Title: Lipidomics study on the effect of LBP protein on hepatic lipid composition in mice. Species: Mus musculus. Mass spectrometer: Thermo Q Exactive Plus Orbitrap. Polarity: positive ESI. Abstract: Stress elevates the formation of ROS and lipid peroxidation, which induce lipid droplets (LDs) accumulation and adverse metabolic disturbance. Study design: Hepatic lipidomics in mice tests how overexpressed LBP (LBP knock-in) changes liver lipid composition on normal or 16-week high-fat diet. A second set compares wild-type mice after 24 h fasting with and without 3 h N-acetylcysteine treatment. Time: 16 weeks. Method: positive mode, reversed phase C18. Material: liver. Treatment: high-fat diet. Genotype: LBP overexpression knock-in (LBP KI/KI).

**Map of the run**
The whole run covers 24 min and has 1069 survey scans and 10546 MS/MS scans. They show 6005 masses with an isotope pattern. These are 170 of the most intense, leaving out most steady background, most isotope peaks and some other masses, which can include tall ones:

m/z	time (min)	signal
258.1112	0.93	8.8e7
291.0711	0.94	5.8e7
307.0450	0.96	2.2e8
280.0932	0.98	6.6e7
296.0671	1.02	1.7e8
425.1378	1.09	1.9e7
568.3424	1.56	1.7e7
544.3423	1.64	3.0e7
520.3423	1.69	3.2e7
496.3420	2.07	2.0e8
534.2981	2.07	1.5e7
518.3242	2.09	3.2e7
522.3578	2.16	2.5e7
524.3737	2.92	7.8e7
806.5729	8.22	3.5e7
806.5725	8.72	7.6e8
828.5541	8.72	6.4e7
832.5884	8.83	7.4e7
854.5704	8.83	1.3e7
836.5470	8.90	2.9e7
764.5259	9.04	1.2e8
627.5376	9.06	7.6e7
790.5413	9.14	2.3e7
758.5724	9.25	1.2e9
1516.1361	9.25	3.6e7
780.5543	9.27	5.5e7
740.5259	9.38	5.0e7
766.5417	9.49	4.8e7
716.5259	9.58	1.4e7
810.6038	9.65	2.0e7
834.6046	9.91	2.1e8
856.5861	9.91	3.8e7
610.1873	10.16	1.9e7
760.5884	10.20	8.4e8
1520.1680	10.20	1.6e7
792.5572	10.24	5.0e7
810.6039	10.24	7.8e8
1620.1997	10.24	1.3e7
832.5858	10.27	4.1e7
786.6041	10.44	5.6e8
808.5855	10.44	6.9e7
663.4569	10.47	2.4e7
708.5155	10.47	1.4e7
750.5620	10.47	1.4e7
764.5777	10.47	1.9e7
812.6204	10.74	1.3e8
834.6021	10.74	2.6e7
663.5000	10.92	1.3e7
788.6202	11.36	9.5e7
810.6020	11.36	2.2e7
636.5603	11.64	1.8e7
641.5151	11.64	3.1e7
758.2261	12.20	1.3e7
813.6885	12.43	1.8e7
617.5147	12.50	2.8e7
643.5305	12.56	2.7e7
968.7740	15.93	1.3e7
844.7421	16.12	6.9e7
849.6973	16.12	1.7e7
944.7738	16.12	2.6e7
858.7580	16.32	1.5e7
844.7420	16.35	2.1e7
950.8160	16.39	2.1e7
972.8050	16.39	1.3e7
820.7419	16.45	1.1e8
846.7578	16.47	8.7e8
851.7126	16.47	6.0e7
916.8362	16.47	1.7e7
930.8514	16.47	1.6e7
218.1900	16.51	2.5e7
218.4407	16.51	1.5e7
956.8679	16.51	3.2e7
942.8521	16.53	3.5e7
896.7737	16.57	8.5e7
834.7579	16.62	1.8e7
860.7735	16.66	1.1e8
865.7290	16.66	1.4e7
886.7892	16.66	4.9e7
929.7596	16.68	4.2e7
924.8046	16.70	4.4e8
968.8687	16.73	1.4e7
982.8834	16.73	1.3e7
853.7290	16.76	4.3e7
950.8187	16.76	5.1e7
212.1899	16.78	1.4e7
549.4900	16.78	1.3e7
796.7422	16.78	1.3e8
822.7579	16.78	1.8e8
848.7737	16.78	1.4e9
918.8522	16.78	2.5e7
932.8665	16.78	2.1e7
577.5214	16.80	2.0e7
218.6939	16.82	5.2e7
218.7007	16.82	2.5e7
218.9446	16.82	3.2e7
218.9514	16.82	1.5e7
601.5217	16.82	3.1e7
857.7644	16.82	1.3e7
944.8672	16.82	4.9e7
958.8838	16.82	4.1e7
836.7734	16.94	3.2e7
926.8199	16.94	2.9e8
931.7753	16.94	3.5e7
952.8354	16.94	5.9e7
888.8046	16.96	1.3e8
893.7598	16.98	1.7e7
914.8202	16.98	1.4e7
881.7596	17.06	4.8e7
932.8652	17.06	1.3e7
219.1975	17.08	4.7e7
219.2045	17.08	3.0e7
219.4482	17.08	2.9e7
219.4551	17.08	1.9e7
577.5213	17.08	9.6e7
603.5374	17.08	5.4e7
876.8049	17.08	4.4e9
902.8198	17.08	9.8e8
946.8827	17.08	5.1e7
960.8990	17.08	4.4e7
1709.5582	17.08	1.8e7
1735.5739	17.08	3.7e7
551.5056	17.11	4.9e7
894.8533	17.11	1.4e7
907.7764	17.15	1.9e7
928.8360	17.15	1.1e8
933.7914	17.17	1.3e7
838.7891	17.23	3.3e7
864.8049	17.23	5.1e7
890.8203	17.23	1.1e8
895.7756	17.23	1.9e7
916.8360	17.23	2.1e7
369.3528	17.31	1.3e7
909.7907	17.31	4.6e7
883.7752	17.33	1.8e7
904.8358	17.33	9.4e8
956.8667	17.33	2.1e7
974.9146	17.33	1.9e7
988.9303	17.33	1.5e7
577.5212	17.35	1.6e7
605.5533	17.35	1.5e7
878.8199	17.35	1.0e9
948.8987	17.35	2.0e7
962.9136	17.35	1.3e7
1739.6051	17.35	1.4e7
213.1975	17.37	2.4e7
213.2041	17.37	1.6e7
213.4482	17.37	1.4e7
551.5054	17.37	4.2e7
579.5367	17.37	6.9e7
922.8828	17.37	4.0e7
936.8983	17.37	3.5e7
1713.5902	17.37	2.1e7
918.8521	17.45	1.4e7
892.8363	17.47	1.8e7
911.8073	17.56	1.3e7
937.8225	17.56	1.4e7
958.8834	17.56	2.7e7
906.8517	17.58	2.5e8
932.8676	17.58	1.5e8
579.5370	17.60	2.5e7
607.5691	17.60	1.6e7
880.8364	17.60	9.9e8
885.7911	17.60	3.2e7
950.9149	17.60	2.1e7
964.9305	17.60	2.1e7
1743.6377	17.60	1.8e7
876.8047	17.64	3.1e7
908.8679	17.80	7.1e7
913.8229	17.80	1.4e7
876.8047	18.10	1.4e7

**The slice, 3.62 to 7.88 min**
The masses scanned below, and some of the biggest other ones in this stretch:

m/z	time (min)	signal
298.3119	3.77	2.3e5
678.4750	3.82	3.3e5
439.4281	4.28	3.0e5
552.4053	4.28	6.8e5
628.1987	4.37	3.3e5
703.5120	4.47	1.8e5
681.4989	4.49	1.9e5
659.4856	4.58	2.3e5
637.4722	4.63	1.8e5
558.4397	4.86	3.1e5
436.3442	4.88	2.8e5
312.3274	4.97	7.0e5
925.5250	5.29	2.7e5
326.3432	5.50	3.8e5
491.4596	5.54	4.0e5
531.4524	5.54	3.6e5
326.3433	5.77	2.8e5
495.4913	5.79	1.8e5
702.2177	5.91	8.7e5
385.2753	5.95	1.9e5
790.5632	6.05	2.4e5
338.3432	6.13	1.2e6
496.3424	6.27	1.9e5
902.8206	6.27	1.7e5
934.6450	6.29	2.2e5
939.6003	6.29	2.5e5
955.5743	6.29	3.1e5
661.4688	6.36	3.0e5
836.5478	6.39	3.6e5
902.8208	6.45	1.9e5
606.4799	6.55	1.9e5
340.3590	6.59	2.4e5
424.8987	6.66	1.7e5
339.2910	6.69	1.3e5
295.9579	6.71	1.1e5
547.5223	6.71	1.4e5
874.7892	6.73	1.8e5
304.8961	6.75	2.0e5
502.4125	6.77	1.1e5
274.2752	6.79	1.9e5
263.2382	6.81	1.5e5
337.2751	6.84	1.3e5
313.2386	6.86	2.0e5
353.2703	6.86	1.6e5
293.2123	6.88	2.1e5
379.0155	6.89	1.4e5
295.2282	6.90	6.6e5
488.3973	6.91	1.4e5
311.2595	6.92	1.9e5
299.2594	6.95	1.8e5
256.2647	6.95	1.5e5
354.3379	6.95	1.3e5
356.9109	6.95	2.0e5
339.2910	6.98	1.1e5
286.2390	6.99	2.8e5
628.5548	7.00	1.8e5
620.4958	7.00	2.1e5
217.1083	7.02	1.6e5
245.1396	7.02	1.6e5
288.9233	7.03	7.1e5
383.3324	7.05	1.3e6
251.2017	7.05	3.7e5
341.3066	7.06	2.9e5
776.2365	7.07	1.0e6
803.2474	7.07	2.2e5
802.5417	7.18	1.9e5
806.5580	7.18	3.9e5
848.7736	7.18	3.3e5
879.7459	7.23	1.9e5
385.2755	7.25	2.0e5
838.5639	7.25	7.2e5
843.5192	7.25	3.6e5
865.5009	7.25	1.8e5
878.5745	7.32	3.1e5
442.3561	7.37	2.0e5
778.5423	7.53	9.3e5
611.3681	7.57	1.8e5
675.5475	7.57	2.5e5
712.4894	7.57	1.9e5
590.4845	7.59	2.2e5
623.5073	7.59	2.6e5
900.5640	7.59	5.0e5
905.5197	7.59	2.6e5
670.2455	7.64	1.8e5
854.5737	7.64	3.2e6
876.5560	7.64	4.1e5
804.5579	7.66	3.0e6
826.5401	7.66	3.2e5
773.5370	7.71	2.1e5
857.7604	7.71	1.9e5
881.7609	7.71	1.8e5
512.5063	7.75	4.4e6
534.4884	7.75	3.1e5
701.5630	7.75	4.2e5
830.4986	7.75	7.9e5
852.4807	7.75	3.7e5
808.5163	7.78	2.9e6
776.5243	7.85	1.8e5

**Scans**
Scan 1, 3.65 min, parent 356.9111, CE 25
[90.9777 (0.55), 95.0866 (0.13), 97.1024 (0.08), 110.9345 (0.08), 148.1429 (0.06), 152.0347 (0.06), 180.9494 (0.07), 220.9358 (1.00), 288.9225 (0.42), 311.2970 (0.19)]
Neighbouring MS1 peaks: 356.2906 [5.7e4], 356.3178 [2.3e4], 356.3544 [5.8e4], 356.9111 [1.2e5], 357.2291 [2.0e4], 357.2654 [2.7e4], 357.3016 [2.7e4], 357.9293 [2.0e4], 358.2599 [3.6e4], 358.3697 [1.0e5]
Low-mass fragments fit 97.1024 C7H13+, 95.0866 C7H11+.

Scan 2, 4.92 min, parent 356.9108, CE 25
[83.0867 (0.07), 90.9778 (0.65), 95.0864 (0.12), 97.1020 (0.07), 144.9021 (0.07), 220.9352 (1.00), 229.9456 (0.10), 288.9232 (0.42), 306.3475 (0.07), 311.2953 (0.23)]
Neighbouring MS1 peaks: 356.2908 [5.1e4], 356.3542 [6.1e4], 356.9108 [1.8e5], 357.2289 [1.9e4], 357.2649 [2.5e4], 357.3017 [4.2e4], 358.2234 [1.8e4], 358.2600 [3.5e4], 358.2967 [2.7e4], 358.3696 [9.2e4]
Low-mass fragments fit 97.1020 C7H13+, 95.0864 C7H11+, 83.0867 C6H11+.

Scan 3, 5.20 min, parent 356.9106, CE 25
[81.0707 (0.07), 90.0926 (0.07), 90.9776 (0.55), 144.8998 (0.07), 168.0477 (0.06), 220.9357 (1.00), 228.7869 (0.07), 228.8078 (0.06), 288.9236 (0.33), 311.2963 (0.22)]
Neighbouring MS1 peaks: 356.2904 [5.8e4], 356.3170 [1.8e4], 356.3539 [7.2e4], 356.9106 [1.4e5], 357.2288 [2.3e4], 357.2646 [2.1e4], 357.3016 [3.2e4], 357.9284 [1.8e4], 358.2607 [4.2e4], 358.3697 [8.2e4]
Low-mass fragments fit 90.0926 C4H12NO+, 81.0707 C6H9+.

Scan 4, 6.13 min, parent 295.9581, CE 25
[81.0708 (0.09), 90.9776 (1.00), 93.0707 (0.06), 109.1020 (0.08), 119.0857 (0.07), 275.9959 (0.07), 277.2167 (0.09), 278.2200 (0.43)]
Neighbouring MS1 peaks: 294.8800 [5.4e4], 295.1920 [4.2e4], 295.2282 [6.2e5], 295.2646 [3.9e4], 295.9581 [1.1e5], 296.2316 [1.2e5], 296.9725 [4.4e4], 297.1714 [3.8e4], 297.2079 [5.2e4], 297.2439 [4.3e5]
Likely inorganic or metal-containing ion. Estimated probability 0.80. The spectrum may be mixed.

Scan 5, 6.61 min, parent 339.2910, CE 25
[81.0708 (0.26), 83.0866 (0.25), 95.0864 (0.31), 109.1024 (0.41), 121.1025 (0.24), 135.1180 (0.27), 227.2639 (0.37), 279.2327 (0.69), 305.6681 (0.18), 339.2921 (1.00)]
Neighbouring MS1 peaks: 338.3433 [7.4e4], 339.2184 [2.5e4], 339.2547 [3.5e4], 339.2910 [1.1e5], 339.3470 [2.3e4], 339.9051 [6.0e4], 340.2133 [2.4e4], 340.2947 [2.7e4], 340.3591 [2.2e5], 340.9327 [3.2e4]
The ion is C21H39O3+. Estimated probability 1.00.
Peak assignments:
  81.0708 C6H9+
  83.0866 C6H11+
  95.0864 C7H11+
  109.1024 C8H13+
  121.1025 C9H13+
  135.1180 C10H15+
  339.2921 C21H39O3+ precursor

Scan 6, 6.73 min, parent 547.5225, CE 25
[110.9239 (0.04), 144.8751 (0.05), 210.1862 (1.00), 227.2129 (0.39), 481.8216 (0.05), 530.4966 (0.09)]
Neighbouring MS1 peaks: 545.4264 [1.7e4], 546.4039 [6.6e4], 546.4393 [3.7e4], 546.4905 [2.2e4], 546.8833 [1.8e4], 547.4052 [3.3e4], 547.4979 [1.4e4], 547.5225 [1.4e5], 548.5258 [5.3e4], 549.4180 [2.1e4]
Formula candidates: C35H67N2O2+ 0.95. Assuming C35H67N2O2+: assigned ions: 530.4966 C35H64NO2+, 227.2129 C13H27N2O+, 210.1862 C13H24NO+.

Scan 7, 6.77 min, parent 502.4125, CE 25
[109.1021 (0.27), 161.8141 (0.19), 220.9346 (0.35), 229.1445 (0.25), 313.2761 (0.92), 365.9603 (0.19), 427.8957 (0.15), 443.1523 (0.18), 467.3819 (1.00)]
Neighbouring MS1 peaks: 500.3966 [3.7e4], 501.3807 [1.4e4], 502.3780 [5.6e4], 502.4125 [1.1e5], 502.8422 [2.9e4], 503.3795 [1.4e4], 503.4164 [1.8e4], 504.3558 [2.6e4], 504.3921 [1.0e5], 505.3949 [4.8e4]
The ion is C28H56NO6+. A better scan would help confirm this.

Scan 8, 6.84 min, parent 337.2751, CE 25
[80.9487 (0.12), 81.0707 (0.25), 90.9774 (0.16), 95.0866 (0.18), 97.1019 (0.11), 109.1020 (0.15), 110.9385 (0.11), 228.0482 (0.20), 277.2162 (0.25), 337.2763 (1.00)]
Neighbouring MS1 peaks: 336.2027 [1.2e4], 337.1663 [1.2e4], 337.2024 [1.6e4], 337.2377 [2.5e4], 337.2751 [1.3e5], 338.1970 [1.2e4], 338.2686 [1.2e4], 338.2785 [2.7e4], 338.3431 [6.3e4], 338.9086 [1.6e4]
The ion is C21H37O3+. Estimated probability 1.00.
Peak assignments:
  81.0707 C6H9+
  95.0866 C7H11+
  97.1019 C7H13+
  109.1020 C8H13+
  337.2763 C21H37O3+ precursor

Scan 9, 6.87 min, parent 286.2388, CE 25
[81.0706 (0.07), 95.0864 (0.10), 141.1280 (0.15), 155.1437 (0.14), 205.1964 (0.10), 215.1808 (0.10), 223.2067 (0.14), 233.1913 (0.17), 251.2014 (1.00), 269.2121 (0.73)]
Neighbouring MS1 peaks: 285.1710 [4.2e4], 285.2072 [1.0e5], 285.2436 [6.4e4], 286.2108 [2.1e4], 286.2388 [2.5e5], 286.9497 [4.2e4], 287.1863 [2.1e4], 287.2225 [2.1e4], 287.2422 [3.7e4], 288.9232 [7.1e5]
C16H32NO3+; most likely C16H28O3 as [M+NH4]+. No structure assigned.

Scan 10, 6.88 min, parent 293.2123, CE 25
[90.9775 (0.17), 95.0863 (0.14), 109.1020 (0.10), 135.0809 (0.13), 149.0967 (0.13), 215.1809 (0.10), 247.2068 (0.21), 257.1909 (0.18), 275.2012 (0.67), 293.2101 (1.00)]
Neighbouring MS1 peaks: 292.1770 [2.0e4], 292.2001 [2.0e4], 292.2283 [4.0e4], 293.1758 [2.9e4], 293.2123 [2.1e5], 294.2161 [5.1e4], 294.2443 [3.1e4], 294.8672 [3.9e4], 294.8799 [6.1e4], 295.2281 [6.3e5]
Precursor loses 2 H2O to 257.1909, CH2O2 to 247.2068. Low-mass fragments fit 109.1020 C8H13+, 95.0863 C7H11+.

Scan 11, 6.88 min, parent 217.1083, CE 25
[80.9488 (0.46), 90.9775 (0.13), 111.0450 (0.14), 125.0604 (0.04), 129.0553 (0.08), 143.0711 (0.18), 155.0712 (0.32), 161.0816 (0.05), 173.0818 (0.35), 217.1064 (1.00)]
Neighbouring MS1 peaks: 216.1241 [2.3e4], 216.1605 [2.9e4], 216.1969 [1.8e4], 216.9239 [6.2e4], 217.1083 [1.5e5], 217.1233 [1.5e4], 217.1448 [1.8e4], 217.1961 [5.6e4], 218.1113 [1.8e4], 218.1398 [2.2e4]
Low-mass fragments fit 155.0712 C8H11O3+, 111.0450 C6H7O2+. The spectrum may be mixed.

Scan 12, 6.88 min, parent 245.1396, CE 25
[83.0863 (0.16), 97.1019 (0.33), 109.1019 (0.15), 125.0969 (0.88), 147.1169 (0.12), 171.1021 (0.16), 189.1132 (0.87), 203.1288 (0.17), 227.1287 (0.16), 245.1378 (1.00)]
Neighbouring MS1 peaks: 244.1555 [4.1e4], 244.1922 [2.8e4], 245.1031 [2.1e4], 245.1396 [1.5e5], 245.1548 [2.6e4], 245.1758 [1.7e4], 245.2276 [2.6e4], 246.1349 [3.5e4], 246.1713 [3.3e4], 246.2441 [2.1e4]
Formula candidates: C12H21O5+ 0.92. Top candidate: [M+H]+ of C12H20O5. Assuming C12H21O5+: assigned product ions: 203.1288 C10H19O4+, 189.1132 C9H17O4+, 171.1021 C9H15O3+, 125.0969 C8H13O+, 109.1019 C8H13+, 97.1019 C7H13+, 83.0863 C6H11+. Precursor loses H2O to 227.1287, C2H2O to 203.1288, C6H10O5 to 83.0863.

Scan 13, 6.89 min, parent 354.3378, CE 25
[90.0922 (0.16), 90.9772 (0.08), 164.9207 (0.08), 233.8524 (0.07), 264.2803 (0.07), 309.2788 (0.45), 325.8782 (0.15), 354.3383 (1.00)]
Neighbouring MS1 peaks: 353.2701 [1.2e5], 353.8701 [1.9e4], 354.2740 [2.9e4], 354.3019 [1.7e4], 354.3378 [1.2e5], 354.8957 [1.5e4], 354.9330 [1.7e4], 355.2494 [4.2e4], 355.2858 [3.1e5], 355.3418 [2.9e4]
The ion is C22H44NO2+. A better scan would help confirm this.

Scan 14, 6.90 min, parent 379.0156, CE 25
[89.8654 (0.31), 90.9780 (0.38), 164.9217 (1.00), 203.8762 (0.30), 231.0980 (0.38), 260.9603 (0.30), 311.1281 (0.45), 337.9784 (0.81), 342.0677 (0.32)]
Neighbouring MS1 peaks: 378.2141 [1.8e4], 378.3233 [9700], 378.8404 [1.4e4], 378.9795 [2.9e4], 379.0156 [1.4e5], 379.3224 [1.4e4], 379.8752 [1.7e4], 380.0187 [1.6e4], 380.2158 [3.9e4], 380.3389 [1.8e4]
Likely inorganic or metal-containing ion. Estimated probability 0.65.

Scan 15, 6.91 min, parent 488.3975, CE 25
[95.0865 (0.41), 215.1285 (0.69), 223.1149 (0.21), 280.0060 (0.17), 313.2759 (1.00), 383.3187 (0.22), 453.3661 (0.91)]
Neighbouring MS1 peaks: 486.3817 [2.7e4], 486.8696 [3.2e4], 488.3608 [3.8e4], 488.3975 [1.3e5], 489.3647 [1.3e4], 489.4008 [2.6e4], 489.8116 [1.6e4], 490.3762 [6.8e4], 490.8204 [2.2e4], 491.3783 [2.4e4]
Best ion formula, uncertain: C27H54NO6+.

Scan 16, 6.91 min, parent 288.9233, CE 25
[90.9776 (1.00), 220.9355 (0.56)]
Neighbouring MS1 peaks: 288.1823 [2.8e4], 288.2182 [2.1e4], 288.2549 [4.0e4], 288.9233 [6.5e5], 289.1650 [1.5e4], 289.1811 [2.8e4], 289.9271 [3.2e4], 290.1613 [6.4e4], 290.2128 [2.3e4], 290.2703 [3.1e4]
Likely inorganic or metal-containing ion. Estimated probability 0.65.

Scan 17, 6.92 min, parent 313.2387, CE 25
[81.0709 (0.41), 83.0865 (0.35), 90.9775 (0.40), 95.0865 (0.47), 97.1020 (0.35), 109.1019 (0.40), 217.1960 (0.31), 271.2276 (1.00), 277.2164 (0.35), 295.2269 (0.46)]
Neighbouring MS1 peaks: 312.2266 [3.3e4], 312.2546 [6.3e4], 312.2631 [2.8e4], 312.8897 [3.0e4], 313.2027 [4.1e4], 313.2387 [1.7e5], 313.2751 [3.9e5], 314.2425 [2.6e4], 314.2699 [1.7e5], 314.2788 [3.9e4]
The ion is C18H33O4+. Estimated probability 0.98. The spectrum may be mixed.
Peak assignments:
  81.0709 C6H9+
  83.0865 C6H11+
  95.0865 C7H11+
  97.1020 C7H13+
  109.1019 C8H13+
  217.1960 C16H25+

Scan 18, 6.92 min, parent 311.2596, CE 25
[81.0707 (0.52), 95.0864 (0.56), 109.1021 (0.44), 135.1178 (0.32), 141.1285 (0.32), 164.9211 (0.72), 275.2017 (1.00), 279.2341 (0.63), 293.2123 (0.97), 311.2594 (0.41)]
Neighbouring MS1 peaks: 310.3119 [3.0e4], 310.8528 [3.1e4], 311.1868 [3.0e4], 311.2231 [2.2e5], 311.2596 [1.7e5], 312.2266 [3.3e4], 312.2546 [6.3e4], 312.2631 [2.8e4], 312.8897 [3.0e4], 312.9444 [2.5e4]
Best ion formula, uncertain: C19H35O3+. This spectrum alone may not be enough to confirm it. Estimated probability 0.75. The spectrum may be mixed.
Peak assignments:
  81.0707 C6H9+
  95.0864 C7H11+
  109.1021 C8H13+
  135.1178 C10H15+
  141.1285 C9H17O+
  279.2341 C18H31O2+
  311.2594 C19H35O3+ precursor

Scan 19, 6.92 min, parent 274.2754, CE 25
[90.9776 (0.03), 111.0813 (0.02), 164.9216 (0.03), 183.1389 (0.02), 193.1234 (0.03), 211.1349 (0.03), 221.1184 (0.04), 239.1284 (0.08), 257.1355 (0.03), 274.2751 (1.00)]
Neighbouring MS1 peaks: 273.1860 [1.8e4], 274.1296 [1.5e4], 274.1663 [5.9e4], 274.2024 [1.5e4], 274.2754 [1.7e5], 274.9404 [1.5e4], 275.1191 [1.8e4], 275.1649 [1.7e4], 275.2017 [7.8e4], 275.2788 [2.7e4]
Best ion formula, uncertain: C16H36NO2+.

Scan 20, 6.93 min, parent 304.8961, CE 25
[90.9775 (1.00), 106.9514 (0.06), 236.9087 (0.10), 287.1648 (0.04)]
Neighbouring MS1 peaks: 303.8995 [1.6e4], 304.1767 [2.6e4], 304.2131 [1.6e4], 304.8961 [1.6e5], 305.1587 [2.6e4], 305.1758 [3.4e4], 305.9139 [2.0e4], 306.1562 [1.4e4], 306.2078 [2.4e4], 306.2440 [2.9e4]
Likely inorganic or metal-containing ion. A better scan would help confirm this. Estimated probability 0.78.

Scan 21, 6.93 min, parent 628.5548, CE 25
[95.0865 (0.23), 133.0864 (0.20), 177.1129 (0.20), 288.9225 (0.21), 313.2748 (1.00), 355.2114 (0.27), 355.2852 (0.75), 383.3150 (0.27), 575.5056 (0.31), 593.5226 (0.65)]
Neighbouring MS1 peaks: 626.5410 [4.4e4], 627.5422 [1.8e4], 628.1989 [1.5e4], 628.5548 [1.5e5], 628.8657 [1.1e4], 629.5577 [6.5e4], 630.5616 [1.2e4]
The ion is C37H74NO6+.

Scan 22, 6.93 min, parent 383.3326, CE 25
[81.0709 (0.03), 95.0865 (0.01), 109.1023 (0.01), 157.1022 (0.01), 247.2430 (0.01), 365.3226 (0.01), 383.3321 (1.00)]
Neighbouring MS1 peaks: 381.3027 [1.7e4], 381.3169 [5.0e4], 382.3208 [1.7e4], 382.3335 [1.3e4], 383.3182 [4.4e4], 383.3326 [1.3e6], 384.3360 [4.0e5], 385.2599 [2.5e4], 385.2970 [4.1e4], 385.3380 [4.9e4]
[M+H]+ of C27H42O; best candidate, uncertain: 3,5-cholestadien-7-one, CC(C)CCCC(C)C1CCC2C3C(=O)C=C4C=CCCC4(C)C3CCC12C. Estimated probability 0.51.
Peak assignments:
  81.0709 C6H9+
  95.0865 C7H11+
  109.1023 C8H13+
  157.1022 C12H13+
  365.3226 C27H41+
  383.3321 C27H43O+ precursor
Ranked candidates:
  3,5-cholestadien-7-one, CC(C)CCCC(C)C1CCC2C3C(=O)C=C4C=CCCC4(C)C3CCC12C as [M+H]+: 0.51
  CC(C)CCCC(C)C1CCC2C3=CC=C4CC(=O)CCC4(C)C3CCC21C as [M+H]+: 0.13
  7-Oxocholesterol, CC(C)CCCC(C)C1CCC2C3C(=O)C=C4CC(O)CCC4(C)C3CCC12C as [M+H-H2O]+: 0.04
  CC(C)CCCC(C)C1CCC2C3C(C=O)=C4C=CCCC4(C)C3CCC12C as [M+H]+: 0.04
  not listed: 0.28

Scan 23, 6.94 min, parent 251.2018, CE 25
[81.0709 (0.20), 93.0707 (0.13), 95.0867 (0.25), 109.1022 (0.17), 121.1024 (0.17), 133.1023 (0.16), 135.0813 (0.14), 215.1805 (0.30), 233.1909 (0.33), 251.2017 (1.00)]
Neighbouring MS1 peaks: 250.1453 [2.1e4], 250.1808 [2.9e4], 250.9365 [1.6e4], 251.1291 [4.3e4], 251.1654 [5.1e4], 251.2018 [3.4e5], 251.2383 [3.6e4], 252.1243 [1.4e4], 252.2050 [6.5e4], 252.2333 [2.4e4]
The ion is C16H27O2+. Estimated probability 1.00.
Peak assignments:
  81.0709 C6H9+
  93.0707 C7H9+
  95.0867 C7H11+
  109.1022 C8H13+
  121.1024 C9H13+
  133.1023 C10H13+
  135.0813 C9H11O+
  215.1805 C16H23+
  251.2017 C16H27O2+ precursor

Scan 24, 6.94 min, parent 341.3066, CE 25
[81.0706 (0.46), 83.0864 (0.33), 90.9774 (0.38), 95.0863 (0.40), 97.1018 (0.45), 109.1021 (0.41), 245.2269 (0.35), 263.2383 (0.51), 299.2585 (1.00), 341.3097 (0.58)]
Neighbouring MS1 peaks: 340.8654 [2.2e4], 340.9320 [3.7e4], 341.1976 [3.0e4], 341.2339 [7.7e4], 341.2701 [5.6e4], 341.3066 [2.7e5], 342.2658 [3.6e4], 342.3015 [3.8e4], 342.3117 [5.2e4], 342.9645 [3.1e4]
C21H41O3+; most likely C21H40O3 as [M+H]+. No structure assigned. Estimated probability 0.81.
Peak assignments:
  81.0706 C6H9+
  83.0864 C6H11+
  95.0863 C7H11+
  97.1018 C7H13+
  109.1021 C8H13+
  263.2383 C18H31O+
  341.3097 C21H41O3+ precursor

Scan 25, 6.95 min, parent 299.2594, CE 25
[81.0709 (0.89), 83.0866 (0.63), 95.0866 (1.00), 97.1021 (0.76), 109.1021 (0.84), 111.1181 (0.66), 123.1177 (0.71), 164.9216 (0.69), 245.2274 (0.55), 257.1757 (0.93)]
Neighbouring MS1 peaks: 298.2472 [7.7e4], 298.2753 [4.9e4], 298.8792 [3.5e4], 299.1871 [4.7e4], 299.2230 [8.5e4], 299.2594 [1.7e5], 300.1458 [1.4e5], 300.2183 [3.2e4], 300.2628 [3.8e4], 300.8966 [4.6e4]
C18H35O3+; most likely C18H34O3 as [M+H]+. No structure assigned. Estimated probability 0.84. The spectrum may be mixed.
Peak assignments:
  81.0709 C6H9+
  83.0866 C6H11+
  95.0866 C7H11+
  97.1021 C7H13+
  109.1021 C8H13+
  111.1181 C8H15+
  123.1177 C9H15+
  245.2274 C18H29+

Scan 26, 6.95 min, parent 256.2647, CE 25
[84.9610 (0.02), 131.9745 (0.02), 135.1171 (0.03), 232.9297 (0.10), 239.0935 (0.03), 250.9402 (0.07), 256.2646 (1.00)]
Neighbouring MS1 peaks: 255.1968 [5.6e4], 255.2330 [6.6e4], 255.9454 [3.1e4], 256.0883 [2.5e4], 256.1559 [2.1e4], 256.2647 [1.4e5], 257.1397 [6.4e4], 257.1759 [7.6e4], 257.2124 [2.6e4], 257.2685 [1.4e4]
The ion is C16H34NO+. A better scan would help confirm this. The spectrum may be mixed.

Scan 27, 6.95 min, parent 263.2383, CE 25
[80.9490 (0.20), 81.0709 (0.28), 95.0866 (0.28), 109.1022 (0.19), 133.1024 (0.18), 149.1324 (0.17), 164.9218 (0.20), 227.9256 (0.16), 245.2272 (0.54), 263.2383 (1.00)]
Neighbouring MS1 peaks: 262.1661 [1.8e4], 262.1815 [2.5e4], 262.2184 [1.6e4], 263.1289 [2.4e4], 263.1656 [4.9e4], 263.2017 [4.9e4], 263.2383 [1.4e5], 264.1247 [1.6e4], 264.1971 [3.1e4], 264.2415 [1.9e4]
The ion is C18H31O+. Estimated probability 1.00.
Peak assignments:
  81.0709 C6H9+
  95.0866 C7H11+
  109.1022 C8H13+
  133.1024 C10H13+
  263.2383 C18H31O+ precursor

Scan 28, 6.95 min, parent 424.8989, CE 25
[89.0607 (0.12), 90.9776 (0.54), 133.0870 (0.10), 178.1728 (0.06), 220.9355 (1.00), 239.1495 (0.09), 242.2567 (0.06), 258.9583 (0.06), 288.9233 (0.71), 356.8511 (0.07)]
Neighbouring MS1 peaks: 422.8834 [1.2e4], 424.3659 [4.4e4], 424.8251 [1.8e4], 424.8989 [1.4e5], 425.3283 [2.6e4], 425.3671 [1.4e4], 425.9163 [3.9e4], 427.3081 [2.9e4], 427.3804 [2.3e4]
Low-mass fragments fit 133.0870 C6H13O3+, 89.0607 C4H9O2+.

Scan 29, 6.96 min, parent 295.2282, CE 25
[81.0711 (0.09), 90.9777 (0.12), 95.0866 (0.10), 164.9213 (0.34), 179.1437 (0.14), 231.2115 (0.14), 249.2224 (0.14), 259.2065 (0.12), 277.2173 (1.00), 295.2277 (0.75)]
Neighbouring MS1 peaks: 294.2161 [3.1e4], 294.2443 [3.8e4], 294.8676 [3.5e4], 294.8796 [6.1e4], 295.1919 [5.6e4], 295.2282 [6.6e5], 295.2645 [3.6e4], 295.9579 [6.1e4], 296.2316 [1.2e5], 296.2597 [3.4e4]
The ion is C18H31O3+.

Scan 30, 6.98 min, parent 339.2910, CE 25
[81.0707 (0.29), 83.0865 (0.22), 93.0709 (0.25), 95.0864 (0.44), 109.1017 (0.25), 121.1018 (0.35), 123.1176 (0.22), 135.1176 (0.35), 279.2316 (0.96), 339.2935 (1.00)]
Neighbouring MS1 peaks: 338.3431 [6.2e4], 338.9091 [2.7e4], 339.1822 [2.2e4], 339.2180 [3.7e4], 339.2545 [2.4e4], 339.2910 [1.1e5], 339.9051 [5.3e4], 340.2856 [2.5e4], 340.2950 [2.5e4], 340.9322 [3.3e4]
The ion is C21H39O3+. Estimated probability 1.00. The spectrum may be mixed.
Peak assignments:
  81.0707 C6H9+
  83.0865 C6H11+
  93.0709 C7H9+
  95.0864 C7H11+
  109.1017 C8H13+
  121.1018 C9H13+
  123.1176 C9H15+
  135.1176 C10H15+
  339.2935 C21H39O3+ precursor

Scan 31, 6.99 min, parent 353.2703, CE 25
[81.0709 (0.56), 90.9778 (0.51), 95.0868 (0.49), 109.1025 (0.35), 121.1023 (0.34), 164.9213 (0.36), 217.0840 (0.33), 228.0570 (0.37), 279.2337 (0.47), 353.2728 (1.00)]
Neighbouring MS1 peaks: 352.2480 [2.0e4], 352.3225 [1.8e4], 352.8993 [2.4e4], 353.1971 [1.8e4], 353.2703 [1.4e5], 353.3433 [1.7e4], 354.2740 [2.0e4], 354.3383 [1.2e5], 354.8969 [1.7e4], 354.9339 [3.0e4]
C21H37O4+; most likely C21H36O4 as [M+H]+. No structure assigned. Estimated probability 0.75.
Peak assignments:
  81.0709 C6H9+
  95.0868 C7H11+
  109.1025 C8H13+
  121.1023 C9H13+
  279.2337 C18H31O2+
  353.2728 C21H37O4+ precursor

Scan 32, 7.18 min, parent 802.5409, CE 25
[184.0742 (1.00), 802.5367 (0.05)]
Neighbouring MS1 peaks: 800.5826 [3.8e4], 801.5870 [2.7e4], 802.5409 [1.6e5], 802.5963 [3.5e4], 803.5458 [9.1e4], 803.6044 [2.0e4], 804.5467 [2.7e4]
C46H77NO8P+; most likely C46H76NO8P as [M+H]+. No structure assigned. Estimated probability 0.85. Likely class: Glycerophospholipids.
Peak assignments:
  184.0742 C5H15NO4P+
  802.5367 C46H77NO8P+ precursor

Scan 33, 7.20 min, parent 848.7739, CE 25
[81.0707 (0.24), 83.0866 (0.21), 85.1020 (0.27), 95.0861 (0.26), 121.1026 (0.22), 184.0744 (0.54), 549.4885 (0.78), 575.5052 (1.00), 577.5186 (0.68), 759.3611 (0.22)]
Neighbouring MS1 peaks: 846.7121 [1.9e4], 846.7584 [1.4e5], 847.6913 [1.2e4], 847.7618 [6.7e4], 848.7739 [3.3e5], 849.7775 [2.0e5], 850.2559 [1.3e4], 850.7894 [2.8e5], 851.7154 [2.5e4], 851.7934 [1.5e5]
Low-mass fragments fit 121.1026 C9H13+, 95.0861 C7H11+, 85.1020 C6H13+, 83.0866 C6H11+, 81.0707 C6H9+.

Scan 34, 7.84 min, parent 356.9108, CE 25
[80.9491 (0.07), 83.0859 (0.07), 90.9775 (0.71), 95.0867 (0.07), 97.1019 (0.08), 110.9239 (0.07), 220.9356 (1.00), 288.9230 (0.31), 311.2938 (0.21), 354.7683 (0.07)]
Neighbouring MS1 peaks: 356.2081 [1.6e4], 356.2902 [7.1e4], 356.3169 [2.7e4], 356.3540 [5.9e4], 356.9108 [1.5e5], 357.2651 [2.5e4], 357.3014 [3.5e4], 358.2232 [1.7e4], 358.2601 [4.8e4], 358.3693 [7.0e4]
Low-mass fragments fit 97.1019 C7H13+, 95.0867 C7H11+, 83.0859 C6H11+.

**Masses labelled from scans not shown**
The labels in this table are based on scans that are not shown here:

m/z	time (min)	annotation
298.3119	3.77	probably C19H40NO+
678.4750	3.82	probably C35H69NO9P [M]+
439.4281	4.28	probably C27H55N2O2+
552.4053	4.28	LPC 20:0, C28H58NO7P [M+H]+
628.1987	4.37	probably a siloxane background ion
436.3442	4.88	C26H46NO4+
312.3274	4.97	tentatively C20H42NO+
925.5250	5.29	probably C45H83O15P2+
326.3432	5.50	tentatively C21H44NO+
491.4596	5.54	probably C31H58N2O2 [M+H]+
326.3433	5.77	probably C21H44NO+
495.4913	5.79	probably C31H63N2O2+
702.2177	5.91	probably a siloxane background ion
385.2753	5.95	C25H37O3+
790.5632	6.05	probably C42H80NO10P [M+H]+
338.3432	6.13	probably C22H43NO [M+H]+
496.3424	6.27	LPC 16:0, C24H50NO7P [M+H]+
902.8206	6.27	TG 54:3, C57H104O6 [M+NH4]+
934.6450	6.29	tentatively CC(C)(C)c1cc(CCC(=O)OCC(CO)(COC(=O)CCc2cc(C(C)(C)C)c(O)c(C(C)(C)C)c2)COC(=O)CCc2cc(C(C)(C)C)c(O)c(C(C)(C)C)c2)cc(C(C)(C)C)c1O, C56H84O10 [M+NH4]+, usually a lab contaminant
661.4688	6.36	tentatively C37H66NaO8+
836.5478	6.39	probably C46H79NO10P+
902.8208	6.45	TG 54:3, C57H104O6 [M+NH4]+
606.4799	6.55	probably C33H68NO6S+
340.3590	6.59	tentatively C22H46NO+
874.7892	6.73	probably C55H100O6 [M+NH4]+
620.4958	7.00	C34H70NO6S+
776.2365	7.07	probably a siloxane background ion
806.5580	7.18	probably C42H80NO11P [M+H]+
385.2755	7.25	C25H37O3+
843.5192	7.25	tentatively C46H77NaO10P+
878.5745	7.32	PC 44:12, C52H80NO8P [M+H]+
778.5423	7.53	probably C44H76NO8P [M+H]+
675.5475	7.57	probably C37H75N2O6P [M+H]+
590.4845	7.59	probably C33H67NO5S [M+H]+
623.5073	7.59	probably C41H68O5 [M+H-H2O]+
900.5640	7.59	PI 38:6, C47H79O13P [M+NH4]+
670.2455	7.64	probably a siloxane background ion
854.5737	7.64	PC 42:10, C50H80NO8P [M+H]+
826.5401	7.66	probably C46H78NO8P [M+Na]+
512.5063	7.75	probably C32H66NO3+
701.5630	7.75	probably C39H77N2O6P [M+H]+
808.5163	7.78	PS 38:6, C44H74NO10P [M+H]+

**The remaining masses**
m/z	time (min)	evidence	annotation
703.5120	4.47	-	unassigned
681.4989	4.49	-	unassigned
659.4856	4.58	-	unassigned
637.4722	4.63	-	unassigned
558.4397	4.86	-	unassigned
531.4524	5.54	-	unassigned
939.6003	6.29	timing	probably [M+Na]+ of the molecule that gives 934.6450 (C56H84O10), usually a lab contaminant
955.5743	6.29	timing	probably [M+K]+ of the molecule that gives 934.6450 (C56H84O10), usually a lab contaminant
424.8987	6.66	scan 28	unassigned
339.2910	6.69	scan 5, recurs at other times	C21H39O3+ (perhaps background, or a peak's tail)
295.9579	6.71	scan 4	probably an inorganic or metal-containing ion
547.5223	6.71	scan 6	unassigned
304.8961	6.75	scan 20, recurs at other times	probably an inorganic or metal-containing ion (perhaps background, or a peak's tail)
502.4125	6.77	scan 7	probably C28H56NO6+
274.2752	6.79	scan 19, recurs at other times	tentatively C16H36NO2+ (perhaps background, or a peak's tail)
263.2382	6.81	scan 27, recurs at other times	C18H31O+ (perhaps background, or a peak's tail)
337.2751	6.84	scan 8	C21H37O3+
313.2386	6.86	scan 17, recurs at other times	C18H33O4+ (the spectrum may be mixed) (perhaps background, or a peak's tail)
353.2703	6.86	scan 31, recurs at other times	probably C21H36O4 [M+H]+ (perhaps background, or a peak's tail)
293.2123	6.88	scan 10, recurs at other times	unassigned (perhaps background, or a peak's tail)
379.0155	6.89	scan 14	probably an inorganic or metal-containing ion
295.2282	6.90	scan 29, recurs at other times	probably C18H31O3+ (perhaps background, or a peak's tail)
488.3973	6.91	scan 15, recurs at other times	tentatively C27H54NO6+ (perhaps background, or a peak's tail)
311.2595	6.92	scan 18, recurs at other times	tentatively C19H35O3+ (the spectrum may be mixed) (perhaps background, or a peak's tail)
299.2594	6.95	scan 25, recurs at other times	probably C18H34O3 [M+H]+ (the spectrum may be mixed) (perhaps background, or a peak's tail)
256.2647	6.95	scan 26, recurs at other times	probably C16H34NO+ (the spectrum may be mixed) (perhaps background, or a peak's tail)
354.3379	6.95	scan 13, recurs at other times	probably C22H44NO2+ (perhaps background, or a peak's tail)
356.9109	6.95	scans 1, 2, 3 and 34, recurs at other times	unassigned (perhaps background, or a peak's tail)
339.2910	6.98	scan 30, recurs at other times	C21H39O3+ (the spectrum may be mixed) (perhaps background, or a peak's tail)
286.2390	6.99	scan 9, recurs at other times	probably C16H28O3 [M+NH4]+ (perhaps background, or a peak's tail)
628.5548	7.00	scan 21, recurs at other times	probably C37H74NO6+ (perhaps background, or a peak's tail)
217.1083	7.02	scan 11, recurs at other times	unassigned (perhaps background, or a peak's tail)
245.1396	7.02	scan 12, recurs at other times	unassigned (perhaps background, or a peak's tail)
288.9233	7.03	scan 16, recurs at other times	probably an inorganic or metal-containing ion (perhaps background, or a peak's tail)
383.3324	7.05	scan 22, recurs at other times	tentatively 3,5-cholestadien-7-one, C27H42O [M+H]+ (perhaps background, or a peak's tail)
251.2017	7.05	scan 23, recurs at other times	C16H27O2+ (perhaps background, or a peak's tail)
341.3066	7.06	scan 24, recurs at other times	probably C21H40O3 [M+H]+ (perhaps background, or a peak's tail)
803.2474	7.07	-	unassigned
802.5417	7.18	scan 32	probably C46H76NO8P [M+H]+
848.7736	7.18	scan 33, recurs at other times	unassigned (perhaps background, or a peak's tail)
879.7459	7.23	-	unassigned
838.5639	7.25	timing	probably [M+NH4]+ of the molecule that gives 843.5192 (tentatively C46H77O10P)
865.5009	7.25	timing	probably [M+2Na-H]+ of the molecule that gives 843.5192 (tentatively C46H77O10P)
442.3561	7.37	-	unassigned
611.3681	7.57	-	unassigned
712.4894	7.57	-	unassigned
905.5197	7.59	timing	probably [M+Na]+ of the molecule that gives 900.5640 (PI 38:6)
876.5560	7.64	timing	probably [M+Na]+ of the molecule that gives 854.5737 (PC 42:10)
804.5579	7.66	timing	probably [M+H]+ of the molecule that gives 826.5401 (C46H78NO8P)
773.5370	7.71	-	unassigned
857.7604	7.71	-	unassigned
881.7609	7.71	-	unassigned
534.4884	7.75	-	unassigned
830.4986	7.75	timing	probably [M+Na]+ of the molecule that gives 808.5163 (PS 38:6)
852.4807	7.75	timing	probably [M+2Na-H]+ of the molecule that gives 808.5163 (PS 38:6)
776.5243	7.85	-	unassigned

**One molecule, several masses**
- At 6.29 min, 3 masses probably come from one molecule, tentatively CC(C)(C)c1cc(CCC(=O)OCC(CO)(COC(=O)CCc2cc(C(C)(C)C)c(O)c(C(C)(C)C)c2)COC(=O)CCc2cc(C(C)(C)C)c(O)c(C(C)(C)C)c2)cc(C(C)(C)C)c1O (C56H84O10), usually a lab contaminant: 934.6450 [M+NH4]+, 939.6003 [M+Na]+ and 955.5743 [M+K]+.
- At 7.25 min, 3 masses probably come from one molecule, C46H77O10P: 843.5192 [M+Na]+, 838.5639 [M+NH4]+ and 865.5009 [M+2Na-H]+.
- At 7.59 min, 2 masses probably come from one molecule, PI 38:6 (C47H79O13P): 900.5640 [M+NH4]+ and 905.5197 [M+Na]+.
- At 7.64 min, 2 masses probably come from one molecule, PC 42:10 (C50H80NO8P): 854.5737 [M+H]+ and 876.5560 [M+Na]+.
- At 7.66 min, 2 masses probably come from one molecule, C46H78NO8P: 826.5401 [M+Na]+ and 804.5579 [M+H]+.
- At 7.78 min, 3 masses probably come from one molecule, PS 38:6 (C44H74NO10P): 808.5163 [M+H]+, 830.4986 [M+Na]+ and 852.4807 [M+2Na-H]+.